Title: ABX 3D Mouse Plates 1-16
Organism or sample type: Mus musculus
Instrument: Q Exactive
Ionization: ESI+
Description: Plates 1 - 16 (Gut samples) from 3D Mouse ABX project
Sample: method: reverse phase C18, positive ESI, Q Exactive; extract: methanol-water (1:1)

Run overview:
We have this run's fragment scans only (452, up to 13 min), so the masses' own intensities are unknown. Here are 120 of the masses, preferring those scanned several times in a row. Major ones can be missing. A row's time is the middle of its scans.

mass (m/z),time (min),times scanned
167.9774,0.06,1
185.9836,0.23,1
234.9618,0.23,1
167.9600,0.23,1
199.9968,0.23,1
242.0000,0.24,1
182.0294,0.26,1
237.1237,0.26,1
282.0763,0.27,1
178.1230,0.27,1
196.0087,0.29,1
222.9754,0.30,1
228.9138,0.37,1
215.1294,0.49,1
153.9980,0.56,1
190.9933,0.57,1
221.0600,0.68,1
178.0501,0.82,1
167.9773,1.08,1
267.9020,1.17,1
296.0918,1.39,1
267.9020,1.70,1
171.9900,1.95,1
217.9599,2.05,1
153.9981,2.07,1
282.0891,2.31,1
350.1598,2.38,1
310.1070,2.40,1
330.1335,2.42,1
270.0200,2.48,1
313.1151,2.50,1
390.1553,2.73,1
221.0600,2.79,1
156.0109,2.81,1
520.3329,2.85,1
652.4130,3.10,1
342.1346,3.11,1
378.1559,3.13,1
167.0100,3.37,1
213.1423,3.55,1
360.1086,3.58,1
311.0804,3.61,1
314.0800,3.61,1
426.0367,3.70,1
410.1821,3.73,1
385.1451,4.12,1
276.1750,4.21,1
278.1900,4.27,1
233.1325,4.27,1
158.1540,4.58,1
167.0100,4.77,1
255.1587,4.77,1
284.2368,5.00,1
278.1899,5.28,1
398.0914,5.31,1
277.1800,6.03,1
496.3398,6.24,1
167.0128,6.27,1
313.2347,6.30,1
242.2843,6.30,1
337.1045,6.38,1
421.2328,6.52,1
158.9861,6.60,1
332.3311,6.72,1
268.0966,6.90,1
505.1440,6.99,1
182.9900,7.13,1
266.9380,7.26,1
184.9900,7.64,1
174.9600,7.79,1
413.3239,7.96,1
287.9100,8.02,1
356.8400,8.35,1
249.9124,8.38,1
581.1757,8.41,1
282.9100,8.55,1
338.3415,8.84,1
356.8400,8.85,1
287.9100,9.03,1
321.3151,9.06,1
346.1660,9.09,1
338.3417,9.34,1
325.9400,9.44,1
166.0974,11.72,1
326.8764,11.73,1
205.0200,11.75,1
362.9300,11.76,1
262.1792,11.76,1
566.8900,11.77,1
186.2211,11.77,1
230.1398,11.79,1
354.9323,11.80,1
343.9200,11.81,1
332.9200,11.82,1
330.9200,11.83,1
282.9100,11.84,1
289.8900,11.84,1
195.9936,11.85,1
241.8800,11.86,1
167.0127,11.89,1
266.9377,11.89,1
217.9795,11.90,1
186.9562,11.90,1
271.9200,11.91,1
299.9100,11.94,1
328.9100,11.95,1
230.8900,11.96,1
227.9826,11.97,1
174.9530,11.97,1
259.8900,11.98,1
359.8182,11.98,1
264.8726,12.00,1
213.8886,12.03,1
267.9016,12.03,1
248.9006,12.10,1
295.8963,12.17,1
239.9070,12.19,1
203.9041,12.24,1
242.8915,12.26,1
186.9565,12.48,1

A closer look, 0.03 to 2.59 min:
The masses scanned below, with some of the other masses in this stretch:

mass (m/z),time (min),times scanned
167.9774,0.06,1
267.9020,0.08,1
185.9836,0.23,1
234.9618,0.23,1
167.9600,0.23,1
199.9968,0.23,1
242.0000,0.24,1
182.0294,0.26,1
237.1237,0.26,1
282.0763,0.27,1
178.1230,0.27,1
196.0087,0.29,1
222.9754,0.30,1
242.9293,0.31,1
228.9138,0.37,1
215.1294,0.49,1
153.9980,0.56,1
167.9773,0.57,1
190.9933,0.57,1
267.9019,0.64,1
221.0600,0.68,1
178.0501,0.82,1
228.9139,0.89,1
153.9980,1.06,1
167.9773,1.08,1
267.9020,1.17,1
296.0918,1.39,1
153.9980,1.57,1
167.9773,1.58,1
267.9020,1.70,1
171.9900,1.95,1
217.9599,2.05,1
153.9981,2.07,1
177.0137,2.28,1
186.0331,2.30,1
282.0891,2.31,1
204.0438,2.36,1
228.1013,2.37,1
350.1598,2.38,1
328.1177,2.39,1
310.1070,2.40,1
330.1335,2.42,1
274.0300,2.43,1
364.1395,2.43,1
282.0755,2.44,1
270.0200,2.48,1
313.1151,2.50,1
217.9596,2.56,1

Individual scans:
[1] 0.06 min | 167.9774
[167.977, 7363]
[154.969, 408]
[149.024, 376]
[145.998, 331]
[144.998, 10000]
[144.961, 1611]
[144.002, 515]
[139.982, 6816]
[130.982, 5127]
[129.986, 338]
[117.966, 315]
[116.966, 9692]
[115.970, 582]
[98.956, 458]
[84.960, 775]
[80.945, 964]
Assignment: Reads as inorganic or metal-containing ion.

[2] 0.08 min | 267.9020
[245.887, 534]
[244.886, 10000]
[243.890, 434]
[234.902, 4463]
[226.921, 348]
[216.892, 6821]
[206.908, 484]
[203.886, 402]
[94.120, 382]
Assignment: Reads as inorganic or metal-containing ion.

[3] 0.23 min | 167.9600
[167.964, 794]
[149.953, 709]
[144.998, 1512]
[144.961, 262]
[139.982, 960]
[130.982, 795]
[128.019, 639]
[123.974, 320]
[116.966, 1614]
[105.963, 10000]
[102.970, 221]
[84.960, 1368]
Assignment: Reads as inorganic or metal-containing ion.

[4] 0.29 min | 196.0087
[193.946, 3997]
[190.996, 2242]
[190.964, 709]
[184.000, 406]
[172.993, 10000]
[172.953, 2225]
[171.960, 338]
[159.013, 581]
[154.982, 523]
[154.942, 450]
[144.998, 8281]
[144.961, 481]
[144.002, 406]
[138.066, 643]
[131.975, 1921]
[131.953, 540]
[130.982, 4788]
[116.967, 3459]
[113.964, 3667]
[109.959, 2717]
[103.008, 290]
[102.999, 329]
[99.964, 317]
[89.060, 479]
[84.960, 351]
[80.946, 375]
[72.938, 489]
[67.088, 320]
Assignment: Reads as inorganic or metal-containing ion.

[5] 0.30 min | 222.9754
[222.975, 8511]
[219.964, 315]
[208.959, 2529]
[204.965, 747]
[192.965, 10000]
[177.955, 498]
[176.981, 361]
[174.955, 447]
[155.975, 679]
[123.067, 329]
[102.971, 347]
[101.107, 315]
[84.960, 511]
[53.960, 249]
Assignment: Reads as inorganic or metal-containing ion.

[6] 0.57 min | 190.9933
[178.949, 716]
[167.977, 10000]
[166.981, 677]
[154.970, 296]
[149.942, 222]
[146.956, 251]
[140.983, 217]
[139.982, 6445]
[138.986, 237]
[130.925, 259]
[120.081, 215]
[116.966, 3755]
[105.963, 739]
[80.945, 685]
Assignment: Reads as inorganic or metal-containing ion.

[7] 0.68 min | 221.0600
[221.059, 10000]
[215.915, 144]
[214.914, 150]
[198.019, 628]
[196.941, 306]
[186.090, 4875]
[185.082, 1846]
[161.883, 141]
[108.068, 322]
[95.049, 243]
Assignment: C10H10ClN4+; most likely C10H9ClN4 as [M+H]+. No structure assigned.
Peaks:
  185.082 C10H9N4+ loss of HCl
  186.090 C10H10N4+•
  221.059 precursor
Possible structures for C10H9ClN4 [M+H]+ (probability):
  4-N-(6-chloropyridazin-3-yl)benzene-1,4-diamine, Nc1ccc(Nc2ccc(Cl)nn2)cc1, p=0.19
  4-N-(5-chloropyrimidin-2-yl)benzene-1,4-diamine, Nc1ccc(Nc2ncc(Cl)cn2)cc1, p=0.04
  Nc1ccc(Nc2nccc(Cl)n2)cc1 (in silico), p=0.03
  none of these, p=0.74

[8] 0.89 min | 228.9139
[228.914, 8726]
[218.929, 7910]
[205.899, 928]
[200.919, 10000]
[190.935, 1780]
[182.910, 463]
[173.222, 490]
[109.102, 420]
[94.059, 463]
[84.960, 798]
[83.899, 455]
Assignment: Reads as inorganic or metal-containing ion.

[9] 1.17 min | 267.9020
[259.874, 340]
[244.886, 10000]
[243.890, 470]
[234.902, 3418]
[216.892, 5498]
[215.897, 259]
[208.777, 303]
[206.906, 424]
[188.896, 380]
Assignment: Reads as inorganic or metal-containing ion.

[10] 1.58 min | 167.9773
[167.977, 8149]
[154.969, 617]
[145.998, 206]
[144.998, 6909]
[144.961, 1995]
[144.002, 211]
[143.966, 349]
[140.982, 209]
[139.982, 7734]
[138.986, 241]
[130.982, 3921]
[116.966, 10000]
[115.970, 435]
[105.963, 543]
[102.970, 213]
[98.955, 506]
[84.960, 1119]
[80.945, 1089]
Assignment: Reads as inorganic or metal-containing ion.

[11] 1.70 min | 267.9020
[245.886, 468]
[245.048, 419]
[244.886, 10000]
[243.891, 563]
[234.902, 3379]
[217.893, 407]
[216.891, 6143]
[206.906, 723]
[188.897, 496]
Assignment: Reads as inorganic or metal-containing ion.

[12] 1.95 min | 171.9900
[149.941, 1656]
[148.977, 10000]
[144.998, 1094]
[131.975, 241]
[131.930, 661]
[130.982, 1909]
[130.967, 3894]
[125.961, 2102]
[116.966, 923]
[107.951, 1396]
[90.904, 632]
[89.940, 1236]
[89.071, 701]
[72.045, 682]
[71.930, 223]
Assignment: Reads as inorganic or metal-containing ion.

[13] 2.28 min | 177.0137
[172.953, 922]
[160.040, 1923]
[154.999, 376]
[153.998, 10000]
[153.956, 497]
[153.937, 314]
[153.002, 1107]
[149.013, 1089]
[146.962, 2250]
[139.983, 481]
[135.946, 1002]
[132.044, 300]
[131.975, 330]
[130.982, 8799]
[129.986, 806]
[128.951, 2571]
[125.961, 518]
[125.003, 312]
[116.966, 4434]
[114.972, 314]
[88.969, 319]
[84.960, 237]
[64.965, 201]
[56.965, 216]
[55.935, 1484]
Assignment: Reads as inorganic or metal-containing ion.

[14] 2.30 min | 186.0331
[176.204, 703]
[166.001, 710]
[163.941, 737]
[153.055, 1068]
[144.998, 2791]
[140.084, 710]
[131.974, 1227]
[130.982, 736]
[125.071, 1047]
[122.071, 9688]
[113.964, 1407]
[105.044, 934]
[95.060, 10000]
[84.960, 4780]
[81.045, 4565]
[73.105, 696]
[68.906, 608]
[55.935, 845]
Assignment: Composition C6H8N3O2S+; not identified further. A better scan would help confirm this.
Peaks:
  81.045 C4H5N2+ loss of C2H3NO2S
  95.060 C5H7N2+ loss of CHNO2S
  105.044 C6H5N2+ loss of H3NO2S
  113.964 C3NO2S+ loss of C3H8N2
  122.071 C6H8N3+ loss of O2S

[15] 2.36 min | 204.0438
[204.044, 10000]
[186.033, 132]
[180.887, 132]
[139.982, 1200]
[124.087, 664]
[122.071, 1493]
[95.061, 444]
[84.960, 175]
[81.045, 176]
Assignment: C6H10N3O3S+; most likely C6H9N3O3S as [M+H]+. No structure assigned.
Peaks:
  81.045 C4H5N2+ loss of C2H5NO3S
  95.061 C5H7N2+ loss of CH3NO3S
  122.071 C6H8N3+ loss of H2O3S
  124.087 C6H10N3+ loss of SO3
  186.033 C6H8N3O2S+ loss of H2O
  204.044 precursor
Possible structures for C6H9N3O3S [M+H]+ (probability):
  (4-amino-2-methylpyrimidin-5-yl)methanesulfonic acid, Cc1ncc(CS(=O)(=O)O)c(N)n1, p=0.06
  (4,6-dimethylpyrimidin-2-yl)sulfamic acid, Cc1cc(C)nc(NS(=O)(=O)O)n1, p=0.06
  none of these, p=0.88

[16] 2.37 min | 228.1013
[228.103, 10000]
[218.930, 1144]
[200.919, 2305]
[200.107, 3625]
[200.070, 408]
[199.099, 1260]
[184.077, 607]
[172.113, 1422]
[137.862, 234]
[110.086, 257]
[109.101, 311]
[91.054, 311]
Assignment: Composition C14H14NO2+; not identified further.
Peaks:
  91.054 C7H7+ loss of C7H7NO2
  172.113 C12H14N+ loss of C2O2
  184.077 C12H10NO+ loss of C2H4O
  199.099 C13H13NO+•
  200.070 C12H10NO2+ loss of C2H4
  200.107 C13H14NO+ loss of CO
  228.103 precursor

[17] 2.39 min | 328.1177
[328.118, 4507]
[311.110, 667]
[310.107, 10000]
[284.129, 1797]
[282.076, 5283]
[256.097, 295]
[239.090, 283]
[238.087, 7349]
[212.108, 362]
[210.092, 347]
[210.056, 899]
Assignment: C18H18NO5+; most likely C18H17NO5 as [M+H]+. No structure assigned.
Peaks:
  210.056 C13H8NO2+ loss of C5H10O3
  238.087 C15H12NO2+ loss of C3H6O3
  282.076 C16H12NO4+ loss of C2H6O
  284.129 C17H18NO3+ loss of CO2
  310.107 C18H16NO4+ loss of H2O
  328.118 precursor

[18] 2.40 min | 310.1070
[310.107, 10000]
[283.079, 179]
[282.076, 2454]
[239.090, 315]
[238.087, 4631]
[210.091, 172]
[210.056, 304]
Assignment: Comes out with scan 17, and together they fit one molecule, C18H17NO5, as [M+H]+ there and [M+H-H2O]+ here. So this ion is probably C18H16NO4+.
Peaks:
  210.056 C13H8NO2+ loss of C5H8O2
  238.087 C15H12NO2+ loss of C3H4O2
  282.076 C16H12NO4+ loss of C2H4
  310.107 precursor

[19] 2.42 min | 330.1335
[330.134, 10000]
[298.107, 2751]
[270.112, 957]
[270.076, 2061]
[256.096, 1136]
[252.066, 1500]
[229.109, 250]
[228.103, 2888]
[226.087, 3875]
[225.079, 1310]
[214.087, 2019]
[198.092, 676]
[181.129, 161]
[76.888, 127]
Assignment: Composition C18H20NO5+; not identified further.
Peaks:
  198.092 C13H12NO+ loss of C5H8O4
  214.087 C13H12NO2+ loss of C5H8O3
  225.079 C14H11NO2+•
  226.087 C14H12NO2+ loss of C4H8O3
  228.103 C14H14NO2+ loss of C4H6O3
  252.066 C15H10NO3+
  270.076 C15H12NO4+ loss of C3H8O
  270.112 C16H16NO3+ loss of C2H4O2
  298.107 C17H16NO4+ loss of CH4O
  330.134 precursor

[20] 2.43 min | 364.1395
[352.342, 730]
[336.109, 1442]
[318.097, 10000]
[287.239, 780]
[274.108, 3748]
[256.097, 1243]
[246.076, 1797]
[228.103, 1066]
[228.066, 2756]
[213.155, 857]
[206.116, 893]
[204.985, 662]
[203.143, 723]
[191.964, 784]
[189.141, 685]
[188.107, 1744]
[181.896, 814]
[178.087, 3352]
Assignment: C18H22NO7+; most likely C18H21NO7 as [M+H]+. No structure assigned.
Peaks:
  178.087 C10H12NO2+ loss of C8H10O5
  188.107 C12H14NO+ loss of C6H8O6
  203.143 C14H19O+ loss of C4H3NO6
  228.066 C13H10NO3+ loss of C5H12O4
  228.103 C14H14NO2+ loss of C4H8O5
  246.076 C13H12NO4+ loss of C5H10O3
  256.097 C15H14NO3+ loss of C3H8O4
  274.108 C15H16NO4+ loss of C3H6O3
  318.097 C16H16NO6+ loss of C2H6O
  336.109 C16H18NO7+ loss of C2H4

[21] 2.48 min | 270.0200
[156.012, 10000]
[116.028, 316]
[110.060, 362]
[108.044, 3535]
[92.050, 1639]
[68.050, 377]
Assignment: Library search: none. Formula: undetermined.

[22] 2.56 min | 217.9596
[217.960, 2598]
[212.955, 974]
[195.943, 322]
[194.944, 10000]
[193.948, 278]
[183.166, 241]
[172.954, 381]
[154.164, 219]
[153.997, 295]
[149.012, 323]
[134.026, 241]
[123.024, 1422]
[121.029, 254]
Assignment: Reads as inorganic or metal-containing ion.

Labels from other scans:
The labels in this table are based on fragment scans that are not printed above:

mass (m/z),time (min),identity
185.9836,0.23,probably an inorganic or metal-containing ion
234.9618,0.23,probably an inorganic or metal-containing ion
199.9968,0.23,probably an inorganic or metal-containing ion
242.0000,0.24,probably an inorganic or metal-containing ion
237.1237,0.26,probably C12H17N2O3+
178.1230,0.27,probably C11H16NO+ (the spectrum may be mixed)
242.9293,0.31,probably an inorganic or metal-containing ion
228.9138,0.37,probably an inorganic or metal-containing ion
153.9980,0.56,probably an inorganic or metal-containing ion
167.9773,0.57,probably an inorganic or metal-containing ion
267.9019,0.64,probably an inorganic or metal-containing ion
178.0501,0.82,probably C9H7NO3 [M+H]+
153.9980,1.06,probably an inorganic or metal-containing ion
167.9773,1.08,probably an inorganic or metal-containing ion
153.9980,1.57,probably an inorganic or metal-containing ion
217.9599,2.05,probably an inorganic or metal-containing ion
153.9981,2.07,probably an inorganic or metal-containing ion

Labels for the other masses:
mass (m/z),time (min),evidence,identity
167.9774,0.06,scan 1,probably an inorganic or metal-containing ion
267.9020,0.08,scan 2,probably an inorganic or metal-containing ion
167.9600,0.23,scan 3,probably an inorganic or metal-containing ion
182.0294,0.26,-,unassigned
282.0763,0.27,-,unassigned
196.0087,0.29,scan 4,probably an inorganic or metal-containing ion
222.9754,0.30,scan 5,probably an inorganic or metal-containing ion
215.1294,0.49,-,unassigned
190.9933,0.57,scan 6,probably an inorganic or metal-containing ion
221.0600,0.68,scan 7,probably C10H9ClN4 [M+H]+
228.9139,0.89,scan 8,probably an inorganic or metal-containing ion
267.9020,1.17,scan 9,probably an inorganic or metal-containing ion
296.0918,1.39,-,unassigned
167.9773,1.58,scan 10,probably an inorganic or metal-containing ion
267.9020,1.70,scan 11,probably an inorganic or metal-containing ion
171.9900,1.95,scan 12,probably an inorganic or metal-containing ion
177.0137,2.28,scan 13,probably an inorganic or metal-containing ion
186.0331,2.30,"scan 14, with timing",probably [M+H-H2O]+ of the molecule that gives 204.0438 (C6H9N3O3S)
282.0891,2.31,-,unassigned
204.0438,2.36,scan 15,probably C6H9N3O3S [M+H]+
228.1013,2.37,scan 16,C14H14NO2+
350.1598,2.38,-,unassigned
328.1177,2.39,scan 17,probably C18H17NO5 [M+H]+
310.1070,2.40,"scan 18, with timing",probably [M+H-H2O]+ of the molecule that gives 328.1177 (C18H17NO5)
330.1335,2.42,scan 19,C18H20NO5+
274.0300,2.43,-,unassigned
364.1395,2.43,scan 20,probably C18H21NO7 [M+H]+
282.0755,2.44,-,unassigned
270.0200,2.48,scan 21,unassigned
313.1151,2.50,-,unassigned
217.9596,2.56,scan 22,probably an inorganic or metal-containing ion

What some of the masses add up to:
- At 2.36 min, 2 masses probably come from one molecule, C6H9N3O3S: 204.0438 [M+H]+ and 186.0331 [M+H-H2O]+.
- At 2.39 min, 2 masses probably come from one molecule, C18H17NO5: 328.1177 [M+H]+ and 310.1070 [M+H-H2O]+.